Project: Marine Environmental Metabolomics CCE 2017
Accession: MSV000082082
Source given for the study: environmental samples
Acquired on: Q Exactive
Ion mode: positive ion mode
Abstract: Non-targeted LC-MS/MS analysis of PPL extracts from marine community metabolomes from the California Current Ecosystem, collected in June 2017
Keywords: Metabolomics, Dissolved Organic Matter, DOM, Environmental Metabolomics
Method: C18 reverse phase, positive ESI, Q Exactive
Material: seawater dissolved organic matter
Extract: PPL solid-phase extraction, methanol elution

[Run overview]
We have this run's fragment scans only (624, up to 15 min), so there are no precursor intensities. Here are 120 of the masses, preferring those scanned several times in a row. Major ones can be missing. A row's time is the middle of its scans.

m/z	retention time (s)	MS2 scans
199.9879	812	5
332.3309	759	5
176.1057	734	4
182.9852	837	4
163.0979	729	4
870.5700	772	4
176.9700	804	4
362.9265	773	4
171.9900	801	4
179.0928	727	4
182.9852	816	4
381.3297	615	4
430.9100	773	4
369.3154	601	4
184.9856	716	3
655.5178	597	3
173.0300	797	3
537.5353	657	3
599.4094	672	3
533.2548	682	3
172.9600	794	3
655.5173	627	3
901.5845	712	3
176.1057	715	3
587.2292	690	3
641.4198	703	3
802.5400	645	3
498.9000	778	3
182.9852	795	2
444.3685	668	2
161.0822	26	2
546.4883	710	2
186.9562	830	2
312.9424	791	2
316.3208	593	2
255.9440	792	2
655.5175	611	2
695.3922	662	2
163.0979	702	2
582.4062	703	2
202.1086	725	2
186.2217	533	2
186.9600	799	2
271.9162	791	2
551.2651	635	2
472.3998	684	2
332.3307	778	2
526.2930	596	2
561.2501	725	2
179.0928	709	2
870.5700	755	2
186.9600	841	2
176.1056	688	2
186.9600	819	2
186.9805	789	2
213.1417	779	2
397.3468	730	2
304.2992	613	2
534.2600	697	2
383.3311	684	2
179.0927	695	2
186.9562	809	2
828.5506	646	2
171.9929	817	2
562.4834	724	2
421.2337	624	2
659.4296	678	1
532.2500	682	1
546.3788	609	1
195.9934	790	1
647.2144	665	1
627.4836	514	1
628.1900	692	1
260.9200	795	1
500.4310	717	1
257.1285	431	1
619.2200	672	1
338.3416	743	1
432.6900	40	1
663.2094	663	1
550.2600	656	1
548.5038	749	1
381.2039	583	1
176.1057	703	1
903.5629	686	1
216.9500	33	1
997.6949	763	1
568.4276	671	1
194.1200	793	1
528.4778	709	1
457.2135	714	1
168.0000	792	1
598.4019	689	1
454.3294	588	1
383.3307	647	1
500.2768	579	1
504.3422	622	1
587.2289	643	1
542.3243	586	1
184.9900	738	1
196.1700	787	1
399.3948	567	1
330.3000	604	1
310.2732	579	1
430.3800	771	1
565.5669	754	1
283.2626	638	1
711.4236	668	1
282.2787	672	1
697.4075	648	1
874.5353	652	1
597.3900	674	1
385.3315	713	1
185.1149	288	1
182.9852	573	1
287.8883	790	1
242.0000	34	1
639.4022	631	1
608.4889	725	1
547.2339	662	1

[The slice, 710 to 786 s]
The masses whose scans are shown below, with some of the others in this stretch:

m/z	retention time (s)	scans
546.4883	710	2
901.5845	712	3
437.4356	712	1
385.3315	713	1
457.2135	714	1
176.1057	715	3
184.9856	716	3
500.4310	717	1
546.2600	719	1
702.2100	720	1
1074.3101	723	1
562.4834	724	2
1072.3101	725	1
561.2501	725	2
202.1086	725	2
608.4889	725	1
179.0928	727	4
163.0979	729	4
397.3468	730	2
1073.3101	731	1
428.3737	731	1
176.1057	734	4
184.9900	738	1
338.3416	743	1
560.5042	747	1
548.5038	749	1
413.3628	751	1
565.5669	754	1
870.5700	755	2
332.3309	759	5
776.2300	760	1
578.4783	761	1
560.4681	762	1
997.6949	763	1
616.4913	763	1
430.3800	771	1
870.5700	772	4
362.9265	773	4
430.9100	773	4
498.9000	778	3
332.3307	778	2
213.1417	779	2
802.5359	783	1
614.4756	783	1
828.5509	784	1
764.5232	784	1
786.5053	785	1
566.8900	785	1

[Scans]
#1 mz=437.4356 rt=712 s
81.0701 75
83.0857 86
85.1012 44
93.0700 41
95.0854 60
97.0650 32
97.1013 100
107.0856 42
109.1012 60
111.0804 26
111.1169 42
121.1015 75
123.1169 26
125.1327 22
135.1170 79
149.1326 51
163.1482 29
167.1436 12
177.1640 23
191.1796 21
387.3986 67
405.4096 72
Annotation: The ion is best explained as C29H57O2+.
Assigned peaks: 81.0701: C6H9+; 83.0857: C6H11+; 85.1012: C6H13+; 93.0700: C7H9+; 95.0854: C7H11+; 97.0650: C6H9O+; 97.1013: C7H13+; 107.0856: C8H11+; 109.1012: C8H13+; 111.0804: C7H11O+; 111.1169: C8H15+; 121.1015: C9H13+; 123.1169: C9H15+; 125.1327: C9H17+; 135.1170: C10H15+; 149.1326: C11H17+; 163.1482: C12H19+; 167.1436: C11H19O+; 177.1640: C13H21+; 191.1796: C14H23+; 387.3986: C28H51+; 405.4096: C28H53O+ (loss of CH4O)

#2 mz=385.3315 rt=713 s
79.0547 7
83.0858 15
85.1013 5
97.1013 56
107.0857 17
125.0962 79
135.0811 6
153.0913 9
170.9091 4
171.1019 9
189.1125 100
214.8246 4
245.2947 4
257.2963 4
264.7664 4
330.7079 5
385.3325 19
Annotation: C23H45O4+; most likely C23H44O4 as [M+H]+. No structure assigned. Estimated probability 0.99. Likely class: Fatty Acyls.
Assigned peaks: 79.0547: C6H7+; 83.0858: C6H11+; 85.1013: C6H13+; 97.1013: C7H13+; 107.0857: C8H11+; 125.0962: C8H13O+; 135.0811: C9H11O+; 153.0913: C9H13O2+; 171.1019: C9H15O3+; 189.1125: C9H17O4+; 385.3325: C23H45O4+ (precursor)
Chance of each structure for C23H44O4 [M+H]+: 0.28 9-oxo-9-tetradecoxynonanoic acid, CCCCCCCCCCCCCCOC(=O)CCCCCCCC(=O)O; 0.72 other

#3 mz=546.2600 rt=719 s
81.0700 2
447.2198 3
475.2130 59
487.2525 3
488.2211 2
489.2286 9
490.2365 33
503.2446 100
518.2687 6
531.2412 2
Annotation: Tentative formulas, best first: C31H36N3O6+, score 0.35. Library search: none.

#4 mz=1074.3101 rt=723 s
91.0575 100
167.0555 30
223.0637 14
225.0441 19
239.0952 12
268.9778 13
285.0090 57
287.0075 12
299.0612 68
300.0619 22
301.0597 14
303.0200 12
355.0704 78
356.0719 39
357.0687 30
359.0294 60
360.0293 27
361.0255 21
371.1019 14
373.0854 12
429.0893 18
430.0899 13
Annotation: Reads as siloxane background ion. Estimated probability 0.95.

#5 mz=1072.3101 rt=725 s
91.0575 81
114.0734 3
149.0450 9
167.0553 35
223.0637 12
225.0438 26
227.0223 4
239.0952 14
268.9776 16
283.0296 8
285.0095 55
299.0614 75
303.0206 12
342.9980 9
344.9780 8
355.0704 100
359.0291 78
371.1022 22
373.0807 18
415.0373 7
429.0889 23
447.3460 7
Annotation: Reads as siloxane background ion. Estimated probability 0.95.

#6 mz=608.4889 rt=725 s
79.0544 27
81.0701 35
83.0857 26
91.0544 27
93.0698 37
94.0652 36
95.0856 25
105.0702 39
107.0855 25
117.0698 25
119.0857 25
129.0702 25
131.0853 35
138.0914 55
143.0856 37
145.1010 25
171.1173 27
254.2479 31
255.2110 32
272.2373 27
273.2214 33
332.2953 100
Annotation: Ion formula probably C36H66NO6+. Estimated probability 0.78.
Assigned peaks: 79.0544: C6H7+; 81.0701: C6H9+; 83.0857: C6H11+; 91.0544: C7H7+; 93.0698: C7H9+; 95.0856: C7H11+; 105.0702: C8H9+; 107.0855: C8H11+; 117.0698: C9H9+; 119.0857: C9H11+; 129.0702: C10H9+; 131.0853: C10H11+; 143.0856: C11H11+; 145.1010: C11H13+; 171.1173: C13H15+; 254.2479: C16H32NO+; 255.2110: C19H27+; 272.2373: C19H30N+; 273.2214: C19H29O+; 332.2953: C22H38NO+

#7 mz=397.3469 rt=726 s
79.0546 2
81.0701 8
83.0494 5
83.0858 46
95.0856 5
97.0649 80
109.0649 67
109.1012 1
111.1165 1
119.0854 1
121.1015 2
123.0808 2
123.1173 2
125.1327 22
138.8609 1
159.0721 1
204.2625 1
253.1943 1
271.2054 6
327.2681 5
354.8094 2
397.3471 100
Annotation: The ion is C28H45O+. Estimated probability 1.00. Likely class: Steroids and steroid derivatives.
Assigned peaks: 81.0701: C6H9+; 83.0494: C5H7O+; 83.0858: C6H11+; 95.0856: C7H11+; 97.0649: C6H9O+; 109.0649: C7H9O+; 125.1327: C9H17+; 271.2054: C19H27O+; 327.2681: C23H35O+ (loss of C5H10); 397.3471: C28H45O+ (precursor)

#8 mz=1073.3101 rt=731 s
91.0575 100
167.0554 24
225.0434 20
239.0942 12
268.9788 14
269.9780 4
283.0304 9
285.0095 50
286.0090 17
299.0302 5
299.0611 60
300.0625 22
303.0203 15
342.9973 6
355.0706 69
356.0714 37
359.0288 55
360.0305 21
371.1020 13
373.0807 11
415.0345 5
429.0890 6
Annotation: Reads as siloxane background ion. Estimated probability 0.95.

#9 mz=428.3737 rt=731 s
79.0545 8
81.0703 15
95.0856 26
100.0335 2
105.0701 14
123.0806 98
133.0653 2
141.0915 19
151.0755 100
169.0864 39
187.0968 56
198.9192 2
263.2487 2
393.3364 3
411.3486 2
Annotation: The ion is C25H50NO4+. Estimated probability 1.00.
Assigned peaks: 79.0545: C6H7+; 81.0703: C6H9+; 95.0856: C7H11+; 105.0701: C8H9+; 123.0806: C8H11O+; 141.0915: C8H13O2+; 151.0755: C9H11O2+; 169.0864: C9H13O3+; 187.0968: C9H15O4+

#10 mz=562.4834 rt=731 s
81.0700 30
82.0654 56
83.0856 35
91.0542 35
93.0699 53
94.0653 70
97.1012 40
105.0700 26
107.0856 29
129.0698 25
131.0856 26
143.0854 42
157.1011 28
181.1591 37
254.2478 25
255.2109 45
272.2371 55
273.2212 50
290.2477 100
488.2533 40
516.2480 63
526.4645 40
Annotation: Ion formula probably C35H64NO4+. Estimated probability 0.79.
Assigned peaks: 81.0700: C6H9+; 82.0654: C5H8N+; 83.0856: C6H11+; 91.0542: C7H7+; 93.0699: C7H9+; 94.0653: C6H8N+; 97.1012: C7H13+; 105.0700: C8H9+; 107.0856: C8H11+; 129.0698: C10H9+; 131.0856: C10H11+; 143.0854: C11H11+; 157.1011: C12H13+; 181.1591: C12H21O+; 254.2478: C16H32NO+; 255.2109: C19H27+; 272.2371: C19H30N+; 273.2212: C19H29O+; 290.2477: C19H32NO+

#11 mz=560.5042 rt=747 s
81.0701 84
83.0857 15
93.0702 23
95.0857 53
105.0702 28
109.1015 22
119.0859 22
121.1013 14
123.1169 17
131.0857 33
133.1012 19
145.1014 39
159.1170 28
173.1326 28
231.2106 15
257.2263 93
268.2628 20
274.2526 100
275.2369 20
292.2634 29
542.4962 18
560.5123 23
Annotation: Tentatively the lipid Cer 36:4;O2 (C36H65NO3, [M+H]+). Estimated probability 0.51.
Assigned peaks: 81.0701: C6H9+; 83.0857: C6H11+; 93.0702: C7H9+; 95.0857: C7H11+; 105.0702: C8H9+; 109.1015: C8H13+; 119.0859: C9H11+; 121.1013: C9H13+; 123.1169: C9H15+; 131.0857: C10H11+; 133.1012: C10H13+; 145.1014: C11H13+; 159.1170: C12H15+; 173.1326: C13H17+; 231.2106: C17H27+; 257.2263: C19H29+; 268.2628: C17H34NO+; 274.2526: C19H32N+; 275.2369: C19H31O+; 292.2634: C19H34NO+

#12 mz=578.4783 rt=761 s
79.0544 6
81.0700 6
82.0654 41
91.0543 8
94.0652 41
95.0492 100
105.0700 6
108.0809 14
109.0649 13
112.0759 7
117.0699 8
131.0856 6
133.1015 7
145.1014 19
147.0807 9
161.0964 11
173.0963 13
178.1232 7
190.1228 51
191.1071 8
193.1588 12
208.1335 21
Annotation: The ion is best explained as C35H64NO5+.
Assigned peaks: 79.0544: C6H7+; 81.0700: C6H9+; 91.0543: C7H7+; 95.0492: C6H7O+; 105.0700: C8H9+; 109.0649: C7H9O+; 117.0699: C9H9+; 131.0856: C10H11+; 133.1015: C10H13+; 145.1014: C11H13+; 147.0807: C10H11O+; 161.0964: C11H13O+; 173.0963: C12H13O+; 178.1232: C11H16NO+; 190.1228: C12H16NO+; 191.1071: C12H15O2+; 193.1588: C13H21O+; 208.1335: C12H18NO2+

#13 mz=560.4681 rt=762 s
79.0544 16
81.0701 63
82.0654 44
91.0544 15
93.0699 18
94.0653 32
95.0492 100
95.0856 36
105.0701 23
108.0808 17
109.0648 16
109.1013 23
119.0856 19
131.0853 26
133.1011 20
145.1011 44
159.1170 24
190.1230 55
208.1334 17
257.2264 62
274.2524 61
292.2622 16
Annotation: Level 4: C35H62NO4+.
Assigned peaks: 79.0544: C6H7+; 81.0701: C6H9+; 91.0544: C7H7+; 93.0699: C7H9+; 95.0492: C6H7O+; 95.0856: C7H11+; 105.0701: C8H9+; 109.0648: C7H9O+; 109.1013: C8H13+; 119.0856: C9H11+; 131.0853: C10H11+; 133.1011: C10H13+; 145.1011: C11H13+; 159.1170: C12H15+; 190.1230: C12H16NO+; 208.1334: C12H18NO2+; 257.2264: C19H29+; 274.2524: C19H32N+

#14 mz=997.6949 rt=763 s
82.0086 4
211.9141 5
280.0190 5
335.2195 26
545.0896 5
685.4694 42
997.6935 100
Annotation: Ion formula probably C57H98NaO12+.
Assigned peaks: 280.0190: C10H9NaO8+•; 335.2195: C18H32NaO4+; 685.4694: C41H65O8+; 997.6935: C57H98NaO12+ (precursor)

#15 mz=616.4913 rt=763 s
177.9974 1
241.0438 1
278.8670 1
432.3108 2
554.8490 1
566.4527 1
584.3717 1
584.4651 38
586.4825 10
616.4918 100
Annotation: Neutral losses: CH2O to 586.4825, CH4O to 584.4651. No formula scored well. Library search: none.

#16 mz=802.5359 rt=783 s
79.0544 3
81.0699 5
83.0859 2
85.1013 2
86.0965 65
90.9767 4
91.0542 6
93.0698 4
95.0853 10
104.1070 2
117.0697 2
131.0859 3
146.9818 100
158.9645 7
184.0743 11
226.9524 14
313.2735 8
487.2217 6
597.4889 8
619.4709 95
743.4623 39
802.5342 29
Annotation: C44H78NNaO8P+; most likely C44H78NO8P as [M+Na]+. No structure assigned. Estimated probability 0.93. Likely class: Glycerophospholipids.
Assigned peaks: 81.0699: C6H9+; 86.0965: C5H12N+; 91.0542: C7H7+; 95.0853: C7H11+; 146.9818: C2H5NaO4P+; 313.2735: C19H37O3+; 487.2217: C25H37NaO6P+; 597.4889: C39H65O4+; 743.4623: C41H69NaO8P+ (loss of C3H9N); 802.5342: C44H78NNaO8P+ (precursor)

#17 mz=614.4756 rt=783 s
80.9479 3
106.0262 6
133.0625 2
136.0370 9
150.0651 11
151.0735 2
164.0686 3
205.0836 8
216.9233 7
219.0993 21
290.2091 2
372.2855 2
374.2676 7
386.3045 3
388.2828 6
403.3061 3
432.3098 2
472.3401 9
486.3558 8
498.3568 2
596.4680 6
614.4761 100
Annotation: Tentative formulas, best first: C36H65NNaO5+, score 0.22. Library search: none.

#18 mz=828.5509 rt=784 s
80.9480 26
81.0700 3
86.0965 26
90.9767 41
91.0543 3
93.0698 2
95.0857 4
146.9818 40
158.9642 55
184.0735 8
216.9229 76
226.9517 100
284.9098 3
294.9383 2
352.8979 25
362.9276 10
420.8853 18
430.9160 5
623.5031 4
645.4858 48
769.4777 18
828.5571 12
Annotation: Ion formula probably C46H80NNaO8P+. Some main peaks are unassigned, so the spectrum may be mixed.

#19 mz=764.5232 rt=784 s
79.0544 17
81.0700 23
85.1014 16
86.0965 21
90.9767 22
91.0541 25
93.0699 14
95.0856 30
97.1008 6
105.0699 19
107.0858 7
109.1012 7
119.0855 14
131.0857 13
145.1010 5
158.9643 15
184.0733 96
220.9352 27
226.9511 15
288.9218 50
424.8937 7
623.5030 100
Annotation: The ion is C43H75NO8P+. Estimated probability 0.99. Likely class: Glycerophospholipids.
Assigned peaks: 79.0544: C6H7+; 81.0700: C6H9+; 85.1014: C6H13+; 86.0965: C5H12N+; 91.0541: C7H7+; 93.0699: C7H9+; 95.0856: C7H11+; 97.1008: C7H13+; 105.0699: C8H9+; 107.0858: C8H11+; 109.1012: C8H13+; 119.0855: C9H11+; 131.0857: C10H11+; 145.1010: C11H13+; 184.0733: C5H15NO4P+; 220.9352: C4NO8P+•; 623.5030: C41H67O4+

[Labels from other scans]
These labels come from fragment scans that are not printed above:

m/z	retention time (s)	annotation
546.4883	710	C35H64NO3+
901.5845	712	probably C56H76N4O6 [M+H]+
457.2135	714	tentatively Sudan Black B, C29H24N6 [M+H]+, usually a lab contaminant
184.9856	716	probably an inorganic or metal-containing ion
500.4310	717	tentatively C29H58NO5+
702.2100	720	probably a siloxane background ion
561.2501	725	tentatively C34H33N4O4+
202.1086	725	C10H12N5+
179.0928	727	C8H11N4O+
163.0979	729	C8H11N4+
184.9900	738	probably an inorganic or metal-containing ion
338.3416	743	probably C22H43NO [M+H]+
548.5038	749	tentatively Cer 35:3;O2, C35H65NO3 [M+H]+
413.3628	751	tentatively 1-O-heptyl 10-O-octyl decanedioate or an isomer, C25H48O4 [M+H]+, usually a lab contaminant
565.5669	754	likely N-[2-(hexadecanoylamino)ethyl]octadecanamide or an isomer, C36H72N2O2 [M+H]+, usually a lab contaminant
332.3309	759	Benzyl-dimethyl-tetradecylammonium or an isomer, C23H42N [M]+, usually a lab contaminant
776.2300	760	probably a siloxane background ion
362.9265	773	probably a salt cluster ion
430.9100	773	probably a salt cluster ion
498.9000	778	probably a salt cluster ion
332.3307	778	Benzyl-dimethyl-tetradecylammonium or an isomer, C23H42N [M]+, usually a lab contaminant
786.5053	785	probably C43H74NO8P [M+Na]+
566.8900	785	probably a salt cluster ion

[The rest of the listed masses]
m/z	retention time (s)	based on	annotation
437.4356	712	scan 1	C29H57O2+
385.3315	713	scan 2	probably C23H44O4 [M+H]+
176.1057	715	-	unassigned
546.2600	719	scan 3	unassigned
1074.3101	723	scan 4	probably a siloxane background ion
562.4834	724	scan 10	tentatively C35H64NO4+
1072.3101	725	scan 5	probably a siloxane background ion
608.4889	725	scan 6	tentatively C36H66NO6+
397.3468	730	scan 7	C28H45O+
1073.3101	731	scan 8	probably a siloxane background ion
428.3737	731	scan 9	C25H50NO4+
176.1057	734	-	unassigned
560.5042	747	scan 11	tentatively Cer 36:4;O2, C36H65NO3 [M+H]+
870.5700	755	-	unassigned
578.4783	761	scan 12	C35H64NO5+
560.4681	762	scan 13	C35H62NO4+
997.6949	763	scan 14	tentatively C57H98NaO12+
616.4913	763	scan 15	unassigned
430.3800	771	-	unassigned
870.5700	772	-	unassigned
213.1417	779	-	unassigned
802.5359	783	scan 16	probably C44H78NO8P [M+Na]+
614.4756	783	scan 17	unassigned
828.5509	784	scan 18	tentatively C46H80NNaO8P+ (the spectrum may be mixed)
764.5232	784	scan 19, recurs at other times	C43H75NO8P+ (perhaps background, or a peak's tail)